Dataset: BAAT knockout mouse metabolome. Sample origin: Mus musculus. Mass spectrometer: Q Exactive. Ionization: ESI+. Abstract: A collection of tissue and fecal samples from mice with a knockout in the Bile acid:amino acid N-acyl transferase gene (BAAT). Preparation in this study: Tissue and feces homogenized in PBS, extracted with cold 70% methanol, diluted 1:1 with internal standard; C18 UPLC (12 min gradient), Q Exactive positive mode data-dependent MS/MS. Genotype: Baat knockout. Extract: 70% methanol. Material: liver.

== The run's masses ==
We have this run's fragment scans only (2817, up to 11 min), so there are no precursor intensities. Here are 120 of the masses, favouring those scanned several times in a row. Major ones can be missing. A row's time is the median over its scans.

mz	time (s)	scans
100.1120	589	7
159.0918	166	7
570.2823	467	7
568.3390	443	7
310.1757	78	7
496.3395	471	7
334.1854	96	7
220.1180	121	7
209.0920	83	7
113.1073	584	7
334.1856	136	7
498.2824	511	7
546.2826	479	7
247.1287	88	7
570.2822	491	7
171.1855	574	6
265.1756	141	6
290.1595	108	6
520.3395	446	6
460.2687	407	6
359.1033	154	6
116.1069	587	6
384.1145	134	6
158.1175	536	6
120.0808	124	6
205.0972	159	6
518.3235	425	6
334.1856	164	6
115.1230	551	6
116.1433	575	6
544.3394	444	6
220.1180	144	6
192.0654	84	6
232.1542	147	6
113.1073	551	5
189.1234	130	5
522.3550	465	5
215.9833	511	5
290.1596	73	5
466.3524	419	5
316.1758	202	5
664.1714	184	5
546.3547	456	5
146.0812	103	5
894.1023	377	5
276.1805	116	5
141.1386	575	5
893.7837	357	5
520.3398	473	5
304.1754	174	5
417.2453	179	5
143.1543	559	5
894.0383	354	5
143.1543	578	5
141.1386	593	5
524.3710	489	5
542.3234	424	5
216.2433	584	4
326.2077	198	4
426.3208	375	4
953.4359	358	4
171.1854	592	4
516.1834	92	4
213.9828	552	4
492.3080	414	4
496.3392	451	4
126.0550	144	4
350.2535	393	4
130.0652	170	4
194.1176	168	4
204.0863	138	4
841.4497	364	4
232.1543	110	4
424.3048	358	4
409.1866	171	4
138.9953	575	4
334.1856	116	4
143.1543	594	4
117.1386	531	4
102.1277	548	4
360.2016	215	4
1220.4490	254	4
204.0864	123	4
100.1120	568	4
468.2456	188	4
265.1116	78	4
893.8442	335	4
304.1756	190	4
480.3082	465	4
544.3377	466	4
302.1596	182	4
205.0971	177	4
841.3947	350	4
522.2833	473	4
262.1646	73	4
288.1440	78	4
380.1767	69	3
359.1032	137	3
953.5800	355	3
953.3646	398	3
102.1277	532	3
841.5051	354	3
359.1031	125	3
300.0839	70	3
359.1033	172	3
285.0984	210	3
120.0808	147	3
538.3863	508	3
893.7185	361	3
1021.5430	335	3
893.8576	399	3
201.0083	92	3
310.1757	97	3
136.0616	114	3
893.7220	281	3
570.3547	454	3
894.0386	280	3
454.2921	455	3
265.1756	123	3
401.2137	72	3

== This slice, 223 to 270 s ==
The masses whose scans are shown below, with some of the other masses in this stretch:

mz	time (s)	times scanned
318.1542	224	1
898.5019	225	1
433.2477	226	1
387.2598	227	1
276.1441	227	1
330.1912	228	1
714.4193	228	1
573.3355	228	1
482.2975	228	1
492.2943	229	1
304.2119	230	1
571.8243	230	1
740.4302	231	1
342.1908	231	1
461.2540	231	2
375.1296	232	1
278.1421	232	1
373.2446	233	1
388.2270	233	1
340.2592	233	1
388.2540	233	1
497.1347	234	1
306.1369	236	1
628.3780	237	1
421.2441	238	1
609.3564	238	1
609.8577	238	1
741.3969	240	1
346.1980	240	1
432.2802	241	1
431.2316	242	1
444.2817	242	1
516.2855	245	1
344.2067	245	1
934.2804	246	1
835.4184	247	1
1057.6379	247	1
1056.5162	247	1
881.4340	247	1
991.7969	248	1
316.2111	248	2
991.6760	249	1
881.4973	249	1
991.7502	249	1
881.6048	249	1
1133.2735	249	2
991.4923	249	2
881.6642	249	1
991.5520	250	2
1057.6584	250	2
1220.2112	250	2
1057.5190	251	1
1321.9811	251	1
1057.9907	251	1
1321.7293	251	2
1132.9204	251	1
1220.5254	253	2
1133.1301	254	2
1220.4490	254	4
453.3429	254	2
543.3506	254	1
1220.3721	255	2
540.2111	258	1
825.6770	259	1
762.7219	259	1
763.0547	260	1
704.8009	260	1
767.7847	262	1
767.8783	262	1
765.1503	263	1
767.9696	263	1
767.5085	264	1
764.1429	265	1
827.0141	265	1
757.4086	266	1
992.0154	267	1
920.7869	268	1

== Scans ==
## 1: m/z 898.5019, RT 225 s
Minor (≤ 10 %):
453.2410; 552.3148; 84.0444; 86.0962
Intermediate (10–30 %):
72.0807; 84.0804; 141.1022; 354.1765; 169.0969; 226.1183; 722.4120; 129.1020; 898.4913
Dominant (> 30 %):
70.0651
By mass alone: 169.0969 C8H13N2O2+, 141.1022 C7H13N2O+, 86.0962 C5H12N+, 84.0804 C5H10N+, 84.0444 C4H6NO+, 72.0807 C4H10N+, 70.0651 C4H8N+.

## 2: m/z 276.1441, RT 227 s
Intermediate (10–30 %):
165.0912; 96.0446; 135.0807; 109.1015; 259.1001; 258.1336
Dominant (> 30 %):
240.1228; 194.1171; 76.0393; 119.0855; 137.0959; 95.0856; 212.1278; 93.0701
Ion C12H22NO6+, likely [M+H]+ of C12H21NO6; structure open. Class: Carboxylic acids and derivatives.
Ranked candidates for C12H21NO6 [M+H]+:
  O=C(O)CCCCCCC(O)CC(=O)NCC(=O)O (in silico) (0.14)
  O=C(O)CNC(=O)CCCCCCC(O)CC(=O)O (in silico) (0.05)
  something else (0.81)
Annotated peaks:
  76.0393 C2H6NO2+
  93.0701 C7H9+ loss of C5H13NO6
  95.0856 C7H11+ loss of C5H11NO6
  96.0446 C5H6NO+ loss of C7H16O5
  109.1015 C8H13+ loss of C4H9NO6
  119.0855 C9H11+
  135.0807 C9H11O+
  137.0959 C9H13O+ loss of C3H9NO5
  165.0912 C10H13O2+
  194.1171 C11H16NO2+
  212.1278 C11H18NO3+ loss of CH2O2 + H2O
  240.1228 C12H18NO4+ loss of 2 H2O
  258.1336 C12H20NO5+ loss of H2O

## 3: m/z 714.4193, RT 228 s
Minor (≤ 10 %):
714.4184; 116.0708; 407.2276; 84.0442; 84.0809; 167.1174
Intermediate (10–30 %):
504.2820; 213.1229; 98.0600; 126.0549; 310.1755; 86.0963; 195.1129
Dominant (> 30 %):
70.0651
By mass alone: 126.0549 C6H8NO2+, 116.0708 C5H10NO2+, 98.0600 C5H8NO+, 86.0963 C5H12N+, 84.0809 C5H10N+, 84.0442 C4H6NO+, 70.0651 C4H8N+.

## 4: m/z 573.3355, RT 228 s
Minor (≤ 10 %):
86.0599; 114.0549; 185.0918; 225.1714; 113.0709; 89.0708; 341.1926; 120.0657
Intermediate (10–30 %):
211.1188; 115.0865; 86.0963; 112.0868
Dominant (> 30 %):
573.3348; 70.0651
By mass alone: 115.0865 C5H11N2O+, 114.0549 C5H8NO2+, 113.0709 C5H9N2O+, 112.0868 C5H10N3+, 89.0708 C3H9N2O+, 86.0963 C5H12N+, 86.0599 C4H8NO+, 70.0651 C4H8N+.

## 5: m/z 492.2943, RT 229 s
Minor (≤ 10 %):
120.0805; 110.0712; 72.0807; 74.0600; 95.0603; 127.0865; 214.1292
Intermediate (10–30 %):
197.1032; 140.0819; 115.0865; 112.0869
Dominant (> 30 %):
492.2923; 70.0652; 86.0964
Ion C23H38N7O5+, likely [M+H]+ of C23H37N7O5; structure open. Class: Polypeptides.
Annotated peaks:
  70.0652 C4H8N+
  72.0807 C4H10N+
  74.0600 C3H8NO+
  86.0964 C5H12N+
  95.0603 C5H7N2+
  110.0712 C5H8N3+
  112.0869 C5H10N3+
  115.0865 C5H11N2O+
  127.0865 C6H11N2O+
  140.0819 C6H10N3O+
  197.1032 C8H13N4O2+
  214.1292 C8H16N5O2+
  492.2923 C23H38N7O5+ precursor

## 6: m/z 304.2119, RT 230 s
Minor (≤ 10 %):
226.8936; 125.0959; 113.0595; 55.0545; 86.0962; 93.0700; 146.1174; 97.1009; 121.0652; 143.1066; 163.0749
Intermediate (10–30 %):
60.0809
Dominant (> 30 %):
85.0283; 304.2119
[M+H]+ of CAR 8:0;O, C15H29NO5 (rule-based lipid annotation). Only the carbons, unsaturation and extra oxygens of the chain are known.
Annotated peaks:
  55.0545 C4H7+
  60.0809 C3H10N+
  85.0283 C4H5O2+
  86.0962 C5H12N+
  93.0700 C7H9+
  97.1009 C7H13+
  113.0595 C6H9O2+ loss of C9H21NO3
  121.0652 C8H9O+
  125.0959 C8H13O+ loss of C7H17NO4
  143.1066 C8H15O2+ loss of C7H15NO3
  146.1174 C7H16NO2+ loss of C8H14O3
  163.0749 C10H11O2+
  304.2119 C15H30NO5+ precursor

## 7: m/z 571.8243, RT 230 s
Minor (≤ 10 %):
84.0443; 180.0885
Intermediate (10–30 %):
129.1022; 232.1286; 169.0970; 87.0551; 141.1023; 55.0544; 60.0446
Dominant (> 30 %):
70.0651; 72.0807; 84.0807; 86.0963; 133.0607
By mass alone: 169.0970 C8H13N2O2+, 141.1023 C7H13N2O+, 87.0551 C3H7N2O+, 86.0963 C5H12N+, 84.0807 C5H10N+, 84.0443 C4H6NO+, 72.0807 C4H10N+, 70.0651 C4H8N+, 60.0446 C2H6NO+, 55.0544 C4H7+.

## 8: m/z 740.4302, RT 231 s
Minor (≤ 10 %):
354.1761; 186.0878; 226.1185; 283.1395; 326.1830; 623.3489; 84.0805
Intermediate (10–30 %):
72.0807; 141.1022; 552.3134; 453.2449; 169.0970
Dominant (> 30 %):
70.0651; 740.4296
By mass alone: 169.0970 C8H13N2O2+, 141.1022 C7H13N2O+, 84.0805 C5H10N+, 72.0807 C4H10N+, 70.0651 C4H8N+.

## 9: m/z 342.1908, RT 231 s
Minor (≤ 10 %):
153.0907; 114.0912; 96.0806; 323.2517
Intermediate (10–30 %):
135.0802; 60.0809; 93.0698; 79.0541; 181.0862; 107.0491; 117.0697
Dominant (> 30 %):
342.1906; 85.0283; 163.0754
Fragments are those of a acylcarnitine. Mass fits CAR 10:3;O2, C17H27NO6, as [M+H]+. Only the carbons, unsaturation and extra oxygens of the chain are known.
Annotated peaks:
  60.0809 C3H10N+
  79.0541 C6H7+
  85.0283 C4H5O2+
  93.0698 C7H9+
  96.0806 C6H10N+
  107.0491 C7H7O+
  114.0912 C6H12NO+
  117.0697 C9H9+
  135.0802 C9H11O+
  153.0907 C9H13O2+ loss of C8H15NO4
  163.0754 C10H11O2+ loss of C7H17NO4
  181.0862 C10H13O3+ loss of C7H15NO3
  342.1906 C17H28NO6+ precursor

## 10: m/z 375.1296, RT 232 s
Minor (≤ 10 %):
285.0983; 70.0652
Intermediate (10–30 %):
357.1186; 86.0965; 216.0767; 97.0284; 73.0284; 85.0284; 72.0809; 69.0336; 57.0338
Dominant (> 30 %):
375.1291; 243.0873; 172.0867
Ion C17H19N4O6+, likely [M+H]+ of C17H18N4O6; structure open. Class: Pteridines and derivatives.
Annotated peaks:
  57.0338 C3H5O+
  69.0336 C4H5O+
  70.0652 C4H8N+
  72.0809 C4H10N+
  73.0284 C3H5O2+
  85.0284 C4H5O2+
  86.0965 C5H12N+
  97.0284 C5H5O2+
  172.0867 C10H10N3+
  216.0767 C11H10N3O2+ loss of C6H9NO4
  243.0873 C12H11N4O2+ loss of C5H8O4
  285.0983 C14H13N4O3+ loss of C3H6O3
  357.1186 C17H17N4O5+ loss of H2O
  375.1291 C17H19N4O6+ precursor

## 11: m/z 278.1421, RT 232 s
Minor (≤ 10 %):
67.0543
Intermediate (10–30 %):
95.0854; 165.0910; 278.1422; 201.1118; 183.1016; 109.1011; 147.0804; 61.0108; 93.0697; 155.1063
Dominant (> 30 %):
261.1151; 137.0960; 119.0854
Composition C12H24NO4S+; not identified further.
Annotated peaks:
  61.0108 C2H5S+
  67.0543 C5H7+
  93.0697 C7H9+
  95.0854 C7H11+ loss of C5H13NO4S
  109.1011 C8H13+ loss of C4H11NO4S
  119.0854 C9H11+
  137.0960 C9H13O+
  147.0804 C10H11O+
  155.1063 C9H15O2+ loss of C3H9NO2S
  165.0910 C10H13O2+
  183.1016 C10H15O3+
  201.1118 C10H17O4+ loss of C2H7NS
  261.1151 C12H21O4S+ loss of NH3
  278.1422 C12H24NO4S+ precursor

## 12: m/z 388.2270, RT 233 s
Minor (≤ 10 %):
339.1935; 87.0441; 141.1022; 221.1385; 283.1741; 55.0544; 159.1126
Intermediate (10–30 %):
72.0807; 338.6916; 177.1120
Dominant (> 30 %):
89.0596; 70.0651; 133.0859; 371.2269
By mass alone: 133.0859 C6H13O3+, 89.0596 C4H9O2+, 72.0807 C4H10N+, 70.0651 C4H8N+.

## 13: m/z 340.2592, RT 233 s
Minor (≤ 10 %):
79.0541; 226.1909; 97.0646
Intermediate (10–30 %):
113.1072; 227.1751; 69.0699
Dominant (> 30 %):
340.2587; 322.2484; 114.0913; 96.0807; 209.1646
Likely O=C1CCCCCNC(=O)CCCCCNC(=O)CCCCCN1 (C18H33N3O3, [M+H]+). Class: Lactams.
Ranked candidates for C18H33N3O3 [M+H]+:
  O=C1CCCCCNC(=O)CCCCCNC(=O)CCCCCN1 (0.75)
  something else (0.25)
Annotated peaks:
  69.0699 C5H9+
  79.0541 C6H7+
  96.0807 C6H10N+
  97.0646 C6H9O+
  113.1072 C6H13N2+
  114.0913 C6H12NO+
  209.1646 C12H21N2O+ loss of C6H13NO2
  226.1909 C12H24N3O+ loss of C6H10O2
  227.1751 C12H23N2O2+ loss of C6H11NO
  322.2484 C18H32N3O2+ loss of H2O
  340.2587 C18H34N3O3+ precursor

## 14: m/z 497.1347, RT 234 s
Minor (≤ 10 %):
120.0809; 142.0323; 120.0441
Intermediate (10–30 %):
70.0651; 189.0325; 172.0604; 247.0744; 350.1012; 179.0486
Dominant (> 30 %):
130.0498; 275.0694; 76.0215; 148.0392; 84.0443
Ion C20H25N4O9S+, likely [M+H]+ of C20H24N4O9S; structure open. Class: Carboxylic acids and derivatives.
Annotated peaks:
  70.0651 C4H8N+
  76.0215 C2H6NS+
  84.0443 C4H6NO+
  120.0441 C7H6NO+
  130.0498 C5H8NO3+
  142.0323 C6H8NOS+
  148.0392 C8H6NO2+
  172.0604 C7H10NO4+
  350.1012 C12H20N3O7S+ loss of C8H5NO2

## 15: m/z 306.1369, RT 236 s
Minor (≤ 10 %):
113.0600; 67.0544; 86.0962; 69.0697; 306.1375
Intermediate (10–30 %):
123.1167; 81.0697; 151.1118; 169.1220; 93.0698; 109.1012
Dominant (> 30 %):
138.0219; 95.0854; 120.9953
Composition C13H24NO5S+; not identified further.
Annotated peaks:
  67.0544 C5H7+
  69.0697 C5H9+
  81.0697 C6H9+
  86.0962 C5H12N+
  93.0698 C7H9+
  95.0854 C7H11+
  109.1012 C8H13+ loss of C5H11NO5S
  113.0600 C6H9O2+ loss of C7H15NO3S
  120.9953 C3H5O3S+ loss of C10H19NO2
  123.1167 C9H15+ loss of C4H9NO5S
  138.0219 C3H8NO3S+ loss of C10H16O2
  151.1118 C10H15O+ loss of C3H9NO4S
  169.1220 C10H17O2+ loss of C3H7NO3S
  306.1375 C13H24NO5S+ precursor

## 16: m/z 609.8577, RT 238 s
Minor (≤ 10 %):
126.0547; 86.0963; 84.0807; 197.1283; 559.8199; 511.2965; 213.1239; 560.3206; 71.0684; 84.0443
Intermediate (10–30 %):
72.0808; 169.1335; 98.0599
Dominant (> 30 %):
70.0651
By mass alone: 169.1335 C9H17N2O+, 126.0547 C6H8NO2+, 98.0599 C5H8NO+, 86.0963 C5H12N+, 84.0807 C5H10N+, 72.0808 C4H10N+, 70.0651 C4H8N+.

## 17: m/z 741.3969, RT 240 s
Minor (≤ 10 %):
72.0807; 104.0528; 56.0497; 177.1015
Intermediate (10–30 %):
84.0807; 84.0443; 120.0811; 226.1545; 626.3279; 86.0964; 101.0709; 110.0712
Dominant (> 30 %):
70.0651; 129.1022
By mass alone: 110.0712 C5H8N3+, 101.0709 C4H9N2O+, 86.0964 C5H12N+, 84.0807 C5H10N+, 84.0443 C4H6NO+, 72.0807 C4H10N+, 70.0651 C4H8N+, 56.0497 C3H6N+.

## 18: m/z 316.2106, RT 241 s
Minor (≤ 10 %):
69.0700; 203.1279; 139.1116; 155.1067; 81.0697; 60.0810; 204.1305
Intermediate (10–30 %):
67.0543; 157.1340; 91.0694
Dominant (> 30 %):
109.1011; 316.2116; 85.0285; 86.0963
[M+H]+ of CAR 9:1;O, C16H29NO5 (rule-based lipid annotation). The places of the oxygens and of any double bond are not determined.
Annotated peaks:
  60.0810 C3H10N+
  67.0543 C5H7+
  69.0700 C5H9+
  81.0697 C6H9+
  85.0285 C4H5O2+
  86.0963 C5H12N+
  109.1011 C8H13+
  139.1116 C9H15O+ loss of C7H15NO4
  155.1067 C9H15O2+ loss of C7H15NO3
  203.1279 C10H19O4+ loss of C6H11NO
  316.2116 C16H30NO5+ precursor

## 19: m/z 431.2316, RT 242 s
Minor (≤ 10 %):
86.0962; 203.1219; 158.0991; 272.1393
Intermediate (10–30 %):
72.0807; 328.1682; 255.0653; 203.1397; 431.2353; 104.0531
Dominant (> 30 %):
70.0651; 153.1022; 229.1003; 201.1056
Ion C19H35N4O5S+, likely [M+H]+ of C19H34N4O5S; structure open.
Annotated peaks:
  70.0651 C4H8N+
  72.0807 C4H10N+
  86.0962 C5H12N+
  104.0531 C4H10NS+
  153.1022 C8H13N2O+
  158.0991 C8H16NS+
  201.1056 C9H17N2OS+
  203.1219 C9H19N2OS+
  203.1397 C9H19N2O3+
  328.1682 C15H26N3O3S+ loss of C4H9NO2
  431.2353 C19H35N4O5S+ precursor

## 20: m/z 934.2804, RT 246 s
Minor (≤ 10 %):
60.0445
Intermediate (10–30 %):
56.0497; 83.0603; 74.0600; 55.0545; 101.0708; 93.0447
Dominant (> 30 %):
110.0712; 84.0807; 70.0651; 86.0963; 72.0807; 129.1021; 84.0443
By mass alone: 110.0712 C5H8N3+, 101.0708 C4H9N2O+, 93.0447 C5H5N2+, 86.0963 C5H12N+, 84.0807 C5H10N+, 84.0443 C4H6NO+, 83.0603 C4H7N2+, 74.0600 C3H8NO+, 72.0807 C4H10N+, 70.0651 C4H8N+, 60.0445 C2H6NO+, 56.0497 C3H6N+, 55.0545 C4H7+.

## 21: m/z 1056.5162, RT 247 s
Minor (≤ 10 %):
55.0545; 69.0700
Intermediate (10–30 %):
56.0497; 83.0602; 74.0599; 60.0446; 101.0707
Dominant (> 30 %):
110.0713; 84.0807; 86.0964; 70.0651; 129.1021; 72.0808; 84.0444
By mass alone: 110.0713 C5H8N3+, 101.0707 C4H9N2O+, 86.0964 C5H12N+, 84.0807 C5H10N+, 84.0444 C4H6NO+, 83.0602 C4H7N2+, 74.0599 C3H8NO+, 72.0808 C4H10N+, 70.0651 C4H8N+, 69.0700 C5H9+, 60.0446 C2H6NO+, 56.0497 C3H6N+, 55.0545 C4H7+.

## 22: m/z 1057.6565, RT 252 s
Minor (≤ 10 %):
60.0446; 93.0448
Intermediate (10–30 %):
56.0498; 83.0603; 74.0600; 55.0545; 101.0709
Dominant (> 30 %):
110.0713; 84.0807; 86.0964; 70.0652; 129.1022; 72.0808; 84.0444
Ion C48H89N12O14+, likely [2M+H]+ of C24H44N6O7; structure open. This ion alone may not settle the call.
Annotated peaks:
  55.0545 C4H7+
  56.0498 C3H6N+
  60.0446 C2H6NO+
  70.0652 C4H8N+
  72.0808 C4H10N+
  74.0600 C3H8NO+
  83.0603 C4H7N2+
  84.0444 C4H6NO+
  84.0807 C5H10N+
  86.0964 C5H12N+
  93.0448 C5H5N2+
  101.0709 C4H9N2O+
  110.0713 C5H8N3+

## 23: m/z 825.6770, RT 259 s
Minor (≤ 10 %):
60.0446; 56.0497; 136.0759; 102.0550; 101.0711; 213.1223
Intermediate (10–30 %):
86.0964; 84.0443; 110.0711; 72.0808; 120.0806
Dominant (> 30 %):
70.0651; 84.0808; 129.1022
By mass alone: 110.0711 C5H8N3+, 102.0550 C4H8NO2+, 101.0711 C4H9N2O+, 86.0964 C5H12N+, 84.0808 C5H10N+, 84.0443 C4H6NO+, 72.0808 C4H10N+, 70.0651 C4H8N+, 60.0446 C2H6NO+, 56.0497 C3H6N+.

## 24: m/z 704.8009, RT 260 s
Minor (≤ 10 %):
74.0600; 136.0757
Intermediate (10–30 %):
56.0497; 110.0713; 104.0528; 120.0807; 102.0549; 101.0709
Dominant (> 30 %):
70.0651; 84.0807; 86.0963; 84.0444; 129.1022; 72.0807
By mass alone: 110.0713 C5H8N3+, 102.0549 C4H8NO2+, 101.0709 C4H9N2O+, 86.0963 C5H12N+, 84.0807 C5H10N+, 84.0444 C4H6NO+, 74.0600 C3H8NO+, 72.0807 C4H10N+, 70.0651 C4H8N+, 56.0497 C3H6N+. Ranked ion formulas (unconfirmed): C49H102N+, score 0.32.

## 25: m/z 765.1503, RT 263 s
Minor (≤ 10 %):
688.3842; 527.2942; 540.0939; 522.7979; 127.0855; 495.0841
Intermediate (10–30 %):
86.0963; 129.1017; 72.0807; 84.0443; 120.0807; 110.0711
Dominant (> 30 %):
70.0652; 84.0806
By mass alone: 110.0711 C5H8N3+, 86.0963 C5H12N+, 84.0806 C5H10N+, 84.0443 C4H6NO+, 72.0807 C4H10N+, 70.0652 C4H8N+.

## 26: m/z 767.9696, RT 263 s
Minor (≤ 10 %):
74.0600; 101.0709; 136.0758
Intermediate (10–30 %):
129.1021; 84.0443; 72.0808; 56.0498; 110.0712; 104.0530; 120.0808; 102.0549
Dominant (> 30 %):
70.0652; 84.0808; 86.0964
By mass alone: 110.0712 C5H8N3+, 102.0549 C4H8NO2+, 101.0709 C4H9N2O+, 86.0964 C5H12N+, 84.0808 C5H10N+, 84.0443 C4H6NO+, 74.0600 C3H8NO+, 72.0808 C4H10N+, 70.0652 C4H8N+, 56.0498 C3H6N+.

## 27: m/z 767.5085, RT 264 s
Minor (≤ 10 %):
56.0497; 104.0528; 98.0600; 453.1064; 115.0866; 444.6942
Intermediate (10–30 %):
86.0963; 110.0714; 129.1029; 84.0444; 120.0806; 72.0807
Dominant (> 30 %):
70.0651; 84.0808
By mass alone: 110.0714 C5H8N3+, 98.0600 C5H8NO+, 86.0963 C5H12N+, 84.0808 C5H10N+, 84.0444 C4H6NO+, 72.0807 C4H10N+, 70.0651 C4H8N+, 56.0497 C3H6N+.

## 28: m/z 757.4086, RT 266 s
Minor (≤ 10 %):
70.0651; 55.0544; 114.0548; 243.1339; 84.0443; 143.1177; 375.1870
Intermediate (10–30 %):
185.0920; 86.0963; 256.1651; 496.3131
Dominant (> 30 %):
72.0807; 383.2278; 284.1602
Ion C33H57N8O12+, likely [M+H]+ of C33H56N8O12; structure open. Class: Carboxylic acids and derivatives.
Annotated peaks:
  55.0544 C4H7+
  70.0651 C4H8N+
  72.0807 C4H10N+
  84.0443 C4H6NO+
  86.0963 C5H12N+
  114.0548 C5H8NO2+
  185.0920 C8H13N2O3+
  243.1339 C11H19N2O4+
  256.1651 C12H22N3O3+
  284.1602 C13H22N3O4+

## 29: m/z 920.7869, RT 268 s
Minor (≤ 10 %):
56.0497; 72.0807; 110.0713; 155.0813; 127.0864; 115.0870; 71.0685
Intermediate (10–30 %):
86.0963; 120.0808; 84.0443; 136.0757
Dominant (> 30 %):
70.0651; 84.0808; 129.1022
By mass alone: 155.0813 C7H11N2O2+, 127.0864 C6H11N2O+, 110.0713 C5H8N3+, 86.0963 C5H12N+, 84.0808 C5H10N+, 84.0443 C4H6NO+, 72.0807 C4H10N+, 70.0651 C4H8N+, 56.0497 C3H6N+.

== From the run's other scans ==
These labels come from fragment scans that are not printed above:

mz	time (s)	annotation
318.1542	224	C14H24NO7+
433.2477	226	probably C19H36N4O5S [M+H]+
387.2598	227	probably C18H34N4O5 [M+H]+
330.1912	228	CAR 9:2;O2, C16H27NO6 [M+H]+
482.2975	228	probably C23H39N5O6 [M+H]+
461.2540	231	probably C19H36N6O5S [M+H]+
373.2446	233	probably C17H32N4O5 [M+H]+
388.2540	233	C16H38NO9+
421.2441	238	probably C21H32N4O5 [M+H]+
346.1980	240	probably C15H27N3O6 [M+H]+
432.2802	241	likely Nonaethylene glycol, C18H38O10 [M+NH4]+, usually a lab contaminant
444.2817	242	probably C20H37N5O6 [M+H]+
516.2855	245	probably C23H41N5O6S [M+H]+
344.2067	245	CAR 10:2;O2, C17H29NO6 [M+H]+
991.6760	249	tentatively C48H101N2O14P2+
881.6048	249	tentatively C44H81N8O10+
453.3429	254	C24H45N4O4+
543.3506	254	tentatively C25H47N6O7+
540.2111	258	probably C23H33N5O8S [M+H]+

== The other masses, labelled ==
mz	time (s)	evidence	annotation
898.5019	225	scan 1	unknown
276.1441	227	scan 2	probably C12H21NO6 [M+H]+
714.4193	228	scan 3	unknown
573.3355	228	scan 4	unknown
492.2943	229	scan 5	probably C23H37N7O5 [M+H]+
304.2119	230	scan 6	CAR 8:0;O, C15H29NO5 [M+H]+
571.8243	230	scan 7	unknown
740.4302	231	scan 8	unknown
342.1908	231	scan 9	CAR 10:3;O2, C17H27NO6 [M+H]+
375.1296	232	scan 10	probably C17H18N4O6 [M+H]+
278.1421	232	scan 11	C12H24NO4S+
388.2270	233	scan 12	unknown
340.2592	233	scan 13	likely O=C1CCCCCNC(=O)CCCCCNC(=O)CCCCCN1, C18H33N3O3 [M+H]+, usually a lab contaminant
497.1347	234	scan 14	probably C20H24N4O9S [M+H]+
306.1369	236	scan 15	C13H24NO5S+
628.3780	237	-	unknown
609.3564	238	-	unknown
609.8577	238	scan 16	unknown
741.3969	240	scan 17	unknown
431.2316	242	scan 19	probably C19H34N4O5S [M+H]+
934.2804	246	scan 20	unknown
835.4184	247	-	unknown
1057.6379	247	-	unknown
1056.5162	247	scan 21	unknown
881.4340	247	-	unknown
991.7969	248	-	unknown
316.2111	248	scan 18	CAR 9:1;O, C16H29NO5 [M+H]+
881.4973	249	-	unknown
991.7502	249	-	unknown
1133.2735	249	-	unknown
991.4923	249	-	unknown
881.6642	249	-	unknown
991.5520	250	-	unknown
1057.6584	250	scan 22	probably C24H44N6O7 [2M+H]+
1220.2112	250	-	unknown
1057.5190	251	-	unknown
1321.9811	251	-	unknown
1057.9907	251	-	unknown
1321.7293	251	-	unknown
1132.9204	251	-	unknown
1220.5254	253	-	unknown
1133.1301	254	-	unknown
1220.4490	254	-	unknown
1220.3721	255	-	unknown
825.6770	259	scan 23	unknown
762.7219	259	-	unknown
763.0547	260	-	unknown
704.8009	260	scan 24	unknown
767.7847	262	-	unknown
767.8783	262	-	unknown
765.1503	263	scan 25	unknown
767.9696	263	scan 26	unknown
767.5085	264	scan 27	unknown
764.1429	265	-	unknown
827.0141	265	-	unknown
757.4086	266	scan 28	probably C33H56N8O12 [M+H]+
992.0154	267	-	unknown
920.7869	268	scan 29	unknown